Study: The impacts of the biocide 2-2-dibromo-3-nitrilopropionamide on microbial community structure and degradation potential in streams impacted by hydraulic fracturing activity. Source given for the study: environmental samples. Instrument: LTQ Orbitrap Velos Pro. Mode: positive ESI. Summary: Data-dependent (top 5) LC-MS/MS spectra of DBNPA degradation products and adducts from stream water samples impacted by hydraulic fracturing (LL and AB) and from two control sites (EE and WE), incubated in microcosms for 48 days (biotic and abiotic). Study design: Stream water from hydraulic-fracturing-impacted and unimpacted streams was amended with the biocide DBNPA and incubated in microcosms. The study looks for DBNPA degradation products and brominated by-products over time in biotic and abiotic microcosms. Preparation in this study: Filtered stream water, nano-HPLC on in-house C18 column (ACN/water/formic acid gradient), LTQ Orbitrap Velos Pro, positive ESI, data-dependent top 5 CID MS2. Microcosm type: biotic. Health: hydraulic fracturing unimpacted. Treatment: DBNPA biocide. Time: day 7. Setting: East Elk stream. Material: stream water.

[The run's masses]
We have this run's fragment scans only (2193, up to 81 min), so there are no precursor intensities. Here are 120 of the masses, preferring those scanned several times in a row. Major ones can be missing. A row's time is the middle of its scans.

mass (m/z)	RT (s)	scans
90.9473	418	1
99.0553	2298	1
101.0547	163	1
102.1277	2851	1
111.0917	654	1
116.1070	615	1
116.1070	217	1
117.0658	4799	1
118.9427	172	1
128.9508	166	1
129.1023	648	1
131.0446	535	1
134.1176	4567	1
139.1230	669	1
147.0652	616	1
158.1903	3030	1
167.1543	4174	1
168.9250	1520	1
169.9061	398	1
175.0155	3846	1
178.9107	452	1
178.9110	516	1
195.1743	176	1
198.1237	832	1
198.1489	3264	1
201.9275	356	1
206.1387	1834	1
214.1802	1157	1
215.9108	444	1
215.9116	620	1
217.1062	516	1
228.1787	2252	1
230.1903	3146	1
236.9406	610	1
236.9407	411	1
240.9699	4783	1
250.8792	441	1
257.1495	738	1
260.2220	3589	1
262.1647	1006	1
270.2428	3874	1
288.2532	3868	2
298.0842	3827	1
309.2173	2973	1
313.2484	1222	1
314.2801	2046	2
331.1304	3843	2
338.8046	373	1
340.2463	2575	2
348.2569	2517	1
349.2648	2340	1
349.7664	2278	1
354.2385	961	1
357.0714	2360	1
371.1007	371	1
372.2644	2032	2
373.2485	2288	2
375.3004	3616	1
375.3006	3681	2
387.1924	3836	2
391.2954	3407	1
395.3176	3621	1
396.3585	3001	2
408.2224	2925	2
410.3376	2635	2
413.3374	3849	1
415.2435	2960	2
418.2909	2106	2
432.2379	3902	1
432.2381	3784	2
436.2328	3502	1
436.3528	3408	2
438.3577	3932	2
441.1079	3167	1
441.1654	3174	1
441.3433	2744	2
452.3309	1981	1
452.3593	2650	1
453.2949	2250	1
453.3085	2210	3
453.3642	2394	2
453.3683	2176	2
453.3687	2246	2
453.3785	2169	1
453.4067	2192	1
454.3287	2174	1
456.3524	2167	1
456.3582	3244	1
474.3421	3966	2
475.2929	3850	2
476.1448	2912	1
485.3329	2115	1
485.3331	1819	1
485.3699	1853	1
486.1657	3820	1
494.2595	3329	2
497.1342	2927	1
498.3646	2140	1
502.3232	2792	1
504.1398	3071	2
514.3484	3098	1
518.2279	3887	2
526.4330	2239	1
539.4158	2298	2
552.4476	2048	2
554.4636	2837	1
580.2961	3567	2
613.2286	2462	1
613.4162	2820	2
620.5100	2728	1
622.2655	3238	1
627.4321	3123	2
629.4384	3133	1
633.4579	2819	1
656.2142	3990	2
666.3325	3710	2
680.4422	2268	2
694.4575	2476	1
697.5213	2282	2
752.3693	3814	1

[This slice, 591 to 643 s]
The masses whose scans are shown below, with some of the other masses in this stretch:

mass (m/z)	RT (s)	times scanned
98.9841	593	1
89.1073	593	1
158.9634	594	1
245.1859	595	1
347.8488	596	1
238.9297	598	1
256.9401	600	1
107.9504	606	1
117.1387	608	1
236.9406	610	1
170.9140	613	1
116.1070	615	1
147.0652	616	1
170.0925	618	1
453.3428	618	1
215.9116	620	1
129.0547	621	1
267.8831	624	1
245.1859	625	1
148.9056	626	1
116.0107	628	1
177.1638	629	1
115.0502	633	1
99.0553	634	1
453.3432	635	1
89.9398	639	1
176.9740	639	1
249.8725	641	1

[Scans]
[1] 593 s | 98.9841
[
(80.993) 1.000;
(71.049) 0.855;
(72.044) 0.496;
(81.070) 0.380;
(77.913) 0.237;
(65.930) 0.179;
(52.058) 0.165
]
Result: No confident formula. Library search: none.

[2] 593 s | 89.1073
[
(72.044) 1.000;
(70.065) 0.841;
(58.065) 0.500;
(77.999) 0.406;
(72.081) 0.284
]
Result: Precursor loses NH3 to 72.081, CH5N to 58.065. Assigned product ions: 72.081 C4H10N+, 58.065 C3H8N+. Ion C4H13N2+, likely [M+H]+ of C4H12N2; structure open. Some main peaks are unassigned, so the spectrum may be mixed.

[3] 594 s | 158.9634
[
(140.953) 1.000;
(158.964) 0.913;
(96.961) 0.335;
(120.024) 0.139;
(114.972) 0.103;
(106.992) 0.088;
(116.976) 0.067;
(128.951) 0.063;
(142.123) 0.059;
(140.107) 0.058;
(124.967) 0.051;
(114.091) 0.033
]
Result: Likely salt cluster ion. This scan alone may not settle the call.

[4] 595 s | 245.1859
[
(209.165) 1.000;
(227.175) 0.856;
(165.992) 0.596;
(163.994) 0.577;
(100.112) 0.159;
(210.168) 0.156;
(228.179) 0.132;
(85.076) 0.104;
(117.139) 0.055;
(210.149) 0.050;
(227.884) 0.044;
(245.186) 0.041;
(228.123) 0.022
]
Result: Precursor loses H2O to 227.175, 2 H2O to 209.165. Fragment formulas: 227.175 C12H23N2O2+, 209.165 C12H21N2O+, 100.112 C6H14N+, 85.076 C4H9N2+. Ion C12H25N2O3+, likely [M+H]+ of C12H24N2O3; structure open.
Ranked candidates for C12H24N2O3 [M+H]+:
  6-(6-aminohexylamino)-6-oxohexanoic acid, NCCCCCCNC(=O)CCCCC(=O)O (in silico), p=0.14
  not listed, p=0.86

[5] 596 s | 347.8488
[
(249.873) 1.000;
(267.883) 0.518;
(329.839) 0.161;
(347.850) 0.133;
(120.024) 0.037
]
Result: Likely inorganic or metal-containing ion.

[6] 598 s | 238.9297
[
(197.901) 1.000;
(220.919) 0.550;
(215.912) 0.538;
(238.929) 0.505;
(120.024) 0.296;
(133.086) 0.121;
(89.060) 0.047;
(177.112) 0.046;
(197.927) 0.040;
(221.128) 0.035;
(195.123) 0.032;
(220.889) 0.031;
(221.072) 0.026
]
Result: Likely inorganic or metal-containing ion.

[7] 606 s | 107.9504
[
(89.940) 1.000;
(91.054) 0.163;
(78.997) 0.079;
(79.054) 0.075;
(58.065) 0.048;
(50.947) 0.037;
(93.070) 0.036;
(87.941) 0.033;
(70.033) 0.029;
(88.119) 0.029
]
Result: Precursor loses H2O to 89.940. No confident formula. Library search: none.

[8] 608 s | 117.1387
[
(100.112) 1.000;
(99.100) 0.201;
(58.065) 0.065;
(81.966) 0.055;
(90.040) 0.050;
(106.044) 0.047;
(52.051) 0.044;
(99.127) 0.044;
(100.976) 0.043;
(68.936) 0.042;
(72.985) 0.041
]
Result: Precursor loses NH3 to 100.112. Peaks explained: 100.112 C6H14N+, 58.065 C3H8N+. Ion C6H17N2+, likely [M+H]+ of C6H16N2; structure open.
Ranked candidates for C6H16N2 [M+H]+:
  1,6-Hexanediamine, NCCCCCCN, p=0.08
  n1-Methylpentane-1,5-diamine, CNCCCCCN, p=0.04
  N'-propylpropane-1,3-diamine, CCCNCCCN, p=0.04
  not listed, p=0.84

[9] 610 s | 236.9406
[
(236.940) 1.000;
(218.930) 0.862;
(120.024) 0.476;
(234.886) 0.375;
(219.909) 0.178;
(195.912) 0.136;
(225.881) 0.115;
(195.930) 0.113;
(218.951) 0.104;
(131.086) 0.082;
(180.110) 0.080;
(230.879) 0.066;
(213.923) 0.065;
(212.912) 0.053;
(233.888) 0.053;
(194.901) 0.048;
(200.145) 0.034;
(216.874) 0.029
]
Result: Likely inorganic or metal-containing ion.

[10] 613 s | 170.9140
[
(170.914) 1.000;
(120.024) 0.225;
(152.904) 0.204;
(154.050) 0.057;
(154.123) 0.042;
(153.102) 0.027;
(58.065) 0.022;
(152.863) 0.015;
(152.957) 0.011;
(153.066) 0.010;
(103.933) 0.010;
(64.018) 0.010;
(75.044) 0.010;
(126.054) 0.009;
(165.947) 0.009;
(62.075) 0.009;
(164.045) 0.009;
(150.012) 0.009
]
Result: Precursor loses H2O to 152.904. No confident formula. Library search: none.

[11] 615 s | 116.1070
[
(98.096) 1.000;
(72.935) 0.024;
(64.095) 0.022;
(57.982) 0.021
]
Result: Ion formula C6H14NO+; adduct and structure open.

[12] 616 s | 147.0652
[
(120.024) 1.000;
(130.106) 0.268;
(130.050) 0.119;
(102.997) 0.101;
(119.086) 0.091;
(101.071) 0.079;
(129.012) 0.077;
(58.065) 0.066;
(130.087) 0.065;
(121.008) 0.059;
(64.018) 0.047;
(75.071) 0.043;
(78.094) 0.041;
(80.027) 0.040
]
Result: Tentative composition C6H11O4+. Some main peaks are unassigned, so the spectrum may be mixed.

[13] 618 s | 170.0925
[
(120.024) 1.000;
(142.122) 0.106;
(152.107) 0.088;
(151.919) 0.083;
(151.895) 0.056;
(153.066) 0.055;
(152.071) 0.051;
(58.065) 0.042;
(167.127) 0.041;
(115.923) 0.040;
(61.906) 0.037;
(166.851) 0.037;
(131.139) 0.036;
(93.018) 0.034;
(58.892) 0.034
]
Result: Assigned ions: 153.066 C7H9N2O2+, 58.065 C3H8N+. Ion C7H12N3O2+, likely [M+H]+ of C7H11N3O2; structure open. Some main peaks are unassigned, so the spectrum may be mixed.

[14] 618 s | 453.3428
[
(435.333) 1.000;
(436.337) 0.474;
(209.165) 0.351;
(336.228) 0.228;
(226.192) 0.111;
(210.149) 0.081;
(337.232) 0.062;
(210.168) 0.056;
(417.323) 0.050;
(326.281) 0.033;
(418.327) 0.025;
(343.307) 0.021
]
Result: Fragment formulas: 435.333 C24H43N4O3+, 336.228 C18H30N3O3+, 226.192 C12H24N3O+, 209.165 C12H21N2O+. Ion formula C24H45N4O4+; adduct and structure open.

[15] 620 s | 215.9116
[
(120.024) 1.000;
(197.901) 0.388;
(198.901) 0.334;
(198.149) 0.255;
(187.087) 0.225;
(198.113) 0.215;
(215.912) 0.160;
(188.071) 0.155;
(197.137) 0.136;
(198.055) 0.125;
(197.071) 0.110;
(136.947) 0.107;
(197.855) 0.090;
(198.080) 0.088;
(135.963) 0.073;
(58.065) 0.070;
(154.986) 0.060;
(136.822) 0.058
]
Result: Likely inorganic or metal-containing ion. This scan alone may not settle the call.

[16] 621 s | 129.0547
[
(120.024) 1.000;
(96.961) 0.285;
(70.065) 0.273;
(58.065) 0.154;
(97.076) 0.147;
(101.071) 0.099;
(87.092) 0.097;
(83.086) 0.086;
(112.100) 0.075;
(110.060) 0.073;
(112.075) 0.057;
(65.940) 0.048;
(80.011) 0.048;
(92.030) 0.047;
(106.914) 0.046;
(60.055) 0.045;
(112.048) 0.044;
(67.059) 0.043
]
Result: No confident formula. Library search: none.

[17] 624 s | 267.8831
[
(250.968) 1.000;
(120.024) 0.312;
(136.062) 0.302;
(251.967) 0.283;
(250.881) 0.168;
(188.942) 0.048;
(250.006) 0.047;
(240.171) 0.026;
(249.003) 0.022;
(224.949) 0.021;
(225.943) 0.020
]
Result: Likely inorganic or metal-containing ion.

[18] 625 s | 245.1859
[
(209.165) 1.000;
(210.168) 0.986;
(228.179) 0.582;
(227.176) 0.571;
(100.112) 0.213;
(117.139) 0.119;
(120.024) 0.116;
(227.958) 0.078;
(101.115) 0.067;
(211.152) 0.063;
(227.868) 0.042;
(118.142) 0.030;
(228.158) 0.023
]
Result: Precursor loses H2O to 227.176, 2 H2O to 209.165. Fragment formulas: 227.176 C12H23N2O2+, 209.165 C12H21N2O+, 117.139 C6H17N2+, 100.112 C6H14N+. Tentative composition C12H25N2O3+.
Ranked candidates for C12H24N2O3 [M+H]+:
  6-(6-aminohexylamino)-6-oxohexanoic acid, NCCCCCCNC(=O)CCCCC(=O)O (in silico), p=0.16
  not listed, p=0.84

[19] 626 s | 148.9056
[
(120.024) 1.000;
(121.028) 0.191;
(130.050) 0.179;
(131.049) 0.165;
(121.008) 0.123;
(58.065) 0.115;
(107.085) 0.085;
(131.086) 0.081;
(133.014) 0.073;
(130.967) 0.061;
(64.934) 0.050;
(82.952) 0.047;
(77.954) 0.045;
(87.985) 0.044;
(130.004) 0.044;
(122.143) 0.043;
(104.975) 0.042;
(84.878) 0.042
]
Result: No confident formula. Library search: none.

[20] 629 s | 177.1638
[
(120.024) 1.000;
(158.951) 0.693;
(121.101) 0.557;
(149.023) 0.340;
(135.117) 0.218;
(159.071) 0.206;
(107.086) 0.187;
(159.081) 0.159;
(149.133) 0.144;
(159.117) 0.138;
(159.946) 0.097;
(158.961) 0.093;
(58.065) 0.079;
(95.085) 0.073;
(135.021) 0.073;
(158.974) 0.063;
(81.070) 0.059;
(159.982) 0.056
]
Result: Precursor loses C2H4 to 149.133, C3H6 to 135.117, C4H8 to 121.101. Assigned ions: 135.117 C10H15+, 121.101 C9H13+, 107.086 C8H11+. Tentative composition C13H21+. Some main peaks are unassigned, so the spectrum may be mixed.

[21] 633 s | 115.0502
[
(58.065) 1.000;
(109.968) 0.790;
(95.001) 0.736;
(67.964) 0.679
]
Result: Tentative composition C4H7N2O2+. Some main peaks are unassigned, so the spectrum may be mixed.

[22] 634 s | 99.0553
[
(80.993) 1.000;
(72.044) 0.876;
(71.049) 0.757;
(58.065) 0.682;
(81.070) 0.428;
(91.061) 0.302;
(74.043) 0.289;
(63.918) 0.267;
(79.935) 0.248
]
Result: Precursor loses HCN to 72.044. Tentative composition C4H7N2O+. Some main peaks are unassigned, so the spectrum may be mixed.

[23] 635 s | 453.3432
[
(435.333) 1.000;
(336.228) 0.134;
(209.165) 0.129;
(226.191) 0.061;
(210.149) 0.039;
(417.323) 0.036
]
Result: Precursor loses H2O to 435.333. Assigned product ions: 435.333 C24H43N4O3+, 336.228 C18H30N3O3+. [M+H]+ of C24H44N4O4; best candidate, uncertain: O=C1CCCCC(=O)NCCCCCCNC(=O)CCCCC(=O)NCCCCCCN1.
Ranked candidates for C24H44N4O4 [M+H]+:
  O=C1CCCCC(=O)NCCCCCCNC(=O)CCCCC(=O)NCCCCCCN1, p=0.64
  O=C1CCCCCNC(=O)CCCCCNC(=O)CCCCCNC(=O)CCCCCN1, p=0.08
  not listed, p=0.28

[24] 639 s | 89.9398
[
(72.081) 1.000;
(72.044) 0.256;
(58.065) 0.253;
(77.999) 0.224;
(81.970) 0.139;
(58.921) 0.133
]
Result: No confident formula. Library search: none.

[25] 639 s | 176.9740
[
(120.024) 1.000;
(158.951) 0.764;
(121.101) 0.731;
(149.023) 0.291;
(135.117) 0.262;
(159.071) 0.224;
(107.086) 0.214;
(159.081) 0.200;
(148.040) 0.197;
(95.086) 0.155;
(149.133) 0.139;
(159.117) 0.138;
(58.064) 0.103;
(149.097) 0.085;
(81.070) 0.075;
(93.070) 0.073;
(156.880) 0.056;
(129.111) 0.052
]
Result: No confident formula. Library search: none.

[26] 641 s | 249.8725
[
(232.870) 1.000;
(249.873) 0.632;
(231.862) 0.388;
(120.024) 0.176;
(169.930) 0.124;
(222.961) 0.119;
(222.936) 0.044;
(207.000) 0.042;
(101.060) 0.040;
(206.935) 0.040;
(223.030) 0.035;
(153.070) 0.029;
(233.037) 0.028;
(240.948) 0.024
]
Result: Likely inorganic or metal-containing ion.

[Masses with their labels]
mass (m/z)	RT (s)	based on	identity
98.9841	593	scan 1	unknown
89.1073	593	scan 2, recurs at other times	probably C4H12N2 [M+H]+ (the spectrum may be mixed) (perhaps background, or a peak's tail)
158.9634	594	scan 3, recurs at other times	probably a salt cluster ion (perhaps background, or a peak's tail)
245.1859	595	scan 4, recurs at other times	probably C12H24N2O3 [M+H]+ (perhaps background, or a peak's tail)
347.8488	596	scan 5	probably an inorganic or metal-containing ion
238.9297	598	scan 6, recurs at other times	probably an inorganic or metal-containing ion (perhaps background, or a peak's tail)
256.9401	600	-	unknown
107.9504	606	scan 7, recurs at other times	unknown (perhaps background, or a peak's tail)
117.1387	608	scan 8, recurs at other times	probably C6H16N2 [M+H]+ (perhaps background, or a peak's tail)
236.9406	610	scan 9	probably an inorganic or metal-containing ion
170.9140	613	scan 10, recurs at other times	unknown (perhaps background, or a peak's tail)
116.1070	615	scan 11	C6H14NO+
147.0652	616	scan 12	tentatively C6H11O4+ (the spectrum may be mixed)
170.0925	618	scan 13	probably C7H11N3O2 [M+H]+ (the spectrum may be mixed)
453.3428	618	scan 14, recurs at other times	C24H45N4O4+ (perhaps background, or a peak's tail)
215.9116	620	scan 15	probably an inorganic or metal-containing ion
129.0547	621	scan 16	unknown
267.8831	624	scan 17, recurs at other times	probably an inorganic or metal-containing ion (perhaps background, or a peak's tail)
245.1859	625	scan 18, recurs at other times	tentatively C12H25N2O3+ (perhaps background, or a peak's tail)
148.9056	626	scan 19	unknown
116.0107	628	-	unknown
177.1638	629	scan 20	tentatively C13H21+ (the spectrum may be mixed)
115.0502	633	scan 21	tentatively C4H7N2O2+ (the spectrum may be mixed)
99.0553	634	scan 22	tentatively C4H7N2O+ (the spectrum may be mixed)
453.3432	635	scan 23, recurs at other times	tentatively O=C1CCCCC(=O)NCCCCCCNC(=O)CCCCC(=O)NCCCCCCN1, C24H44N4O4 [M+H]+, usually a lab contaminant (perhaps background, or a peak's tail)
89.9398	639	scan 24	unknown
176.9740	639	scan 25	unknown
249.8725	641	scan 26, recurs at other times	probably an inorganic or metal-containing ion (perhaps background, or a peak's tail)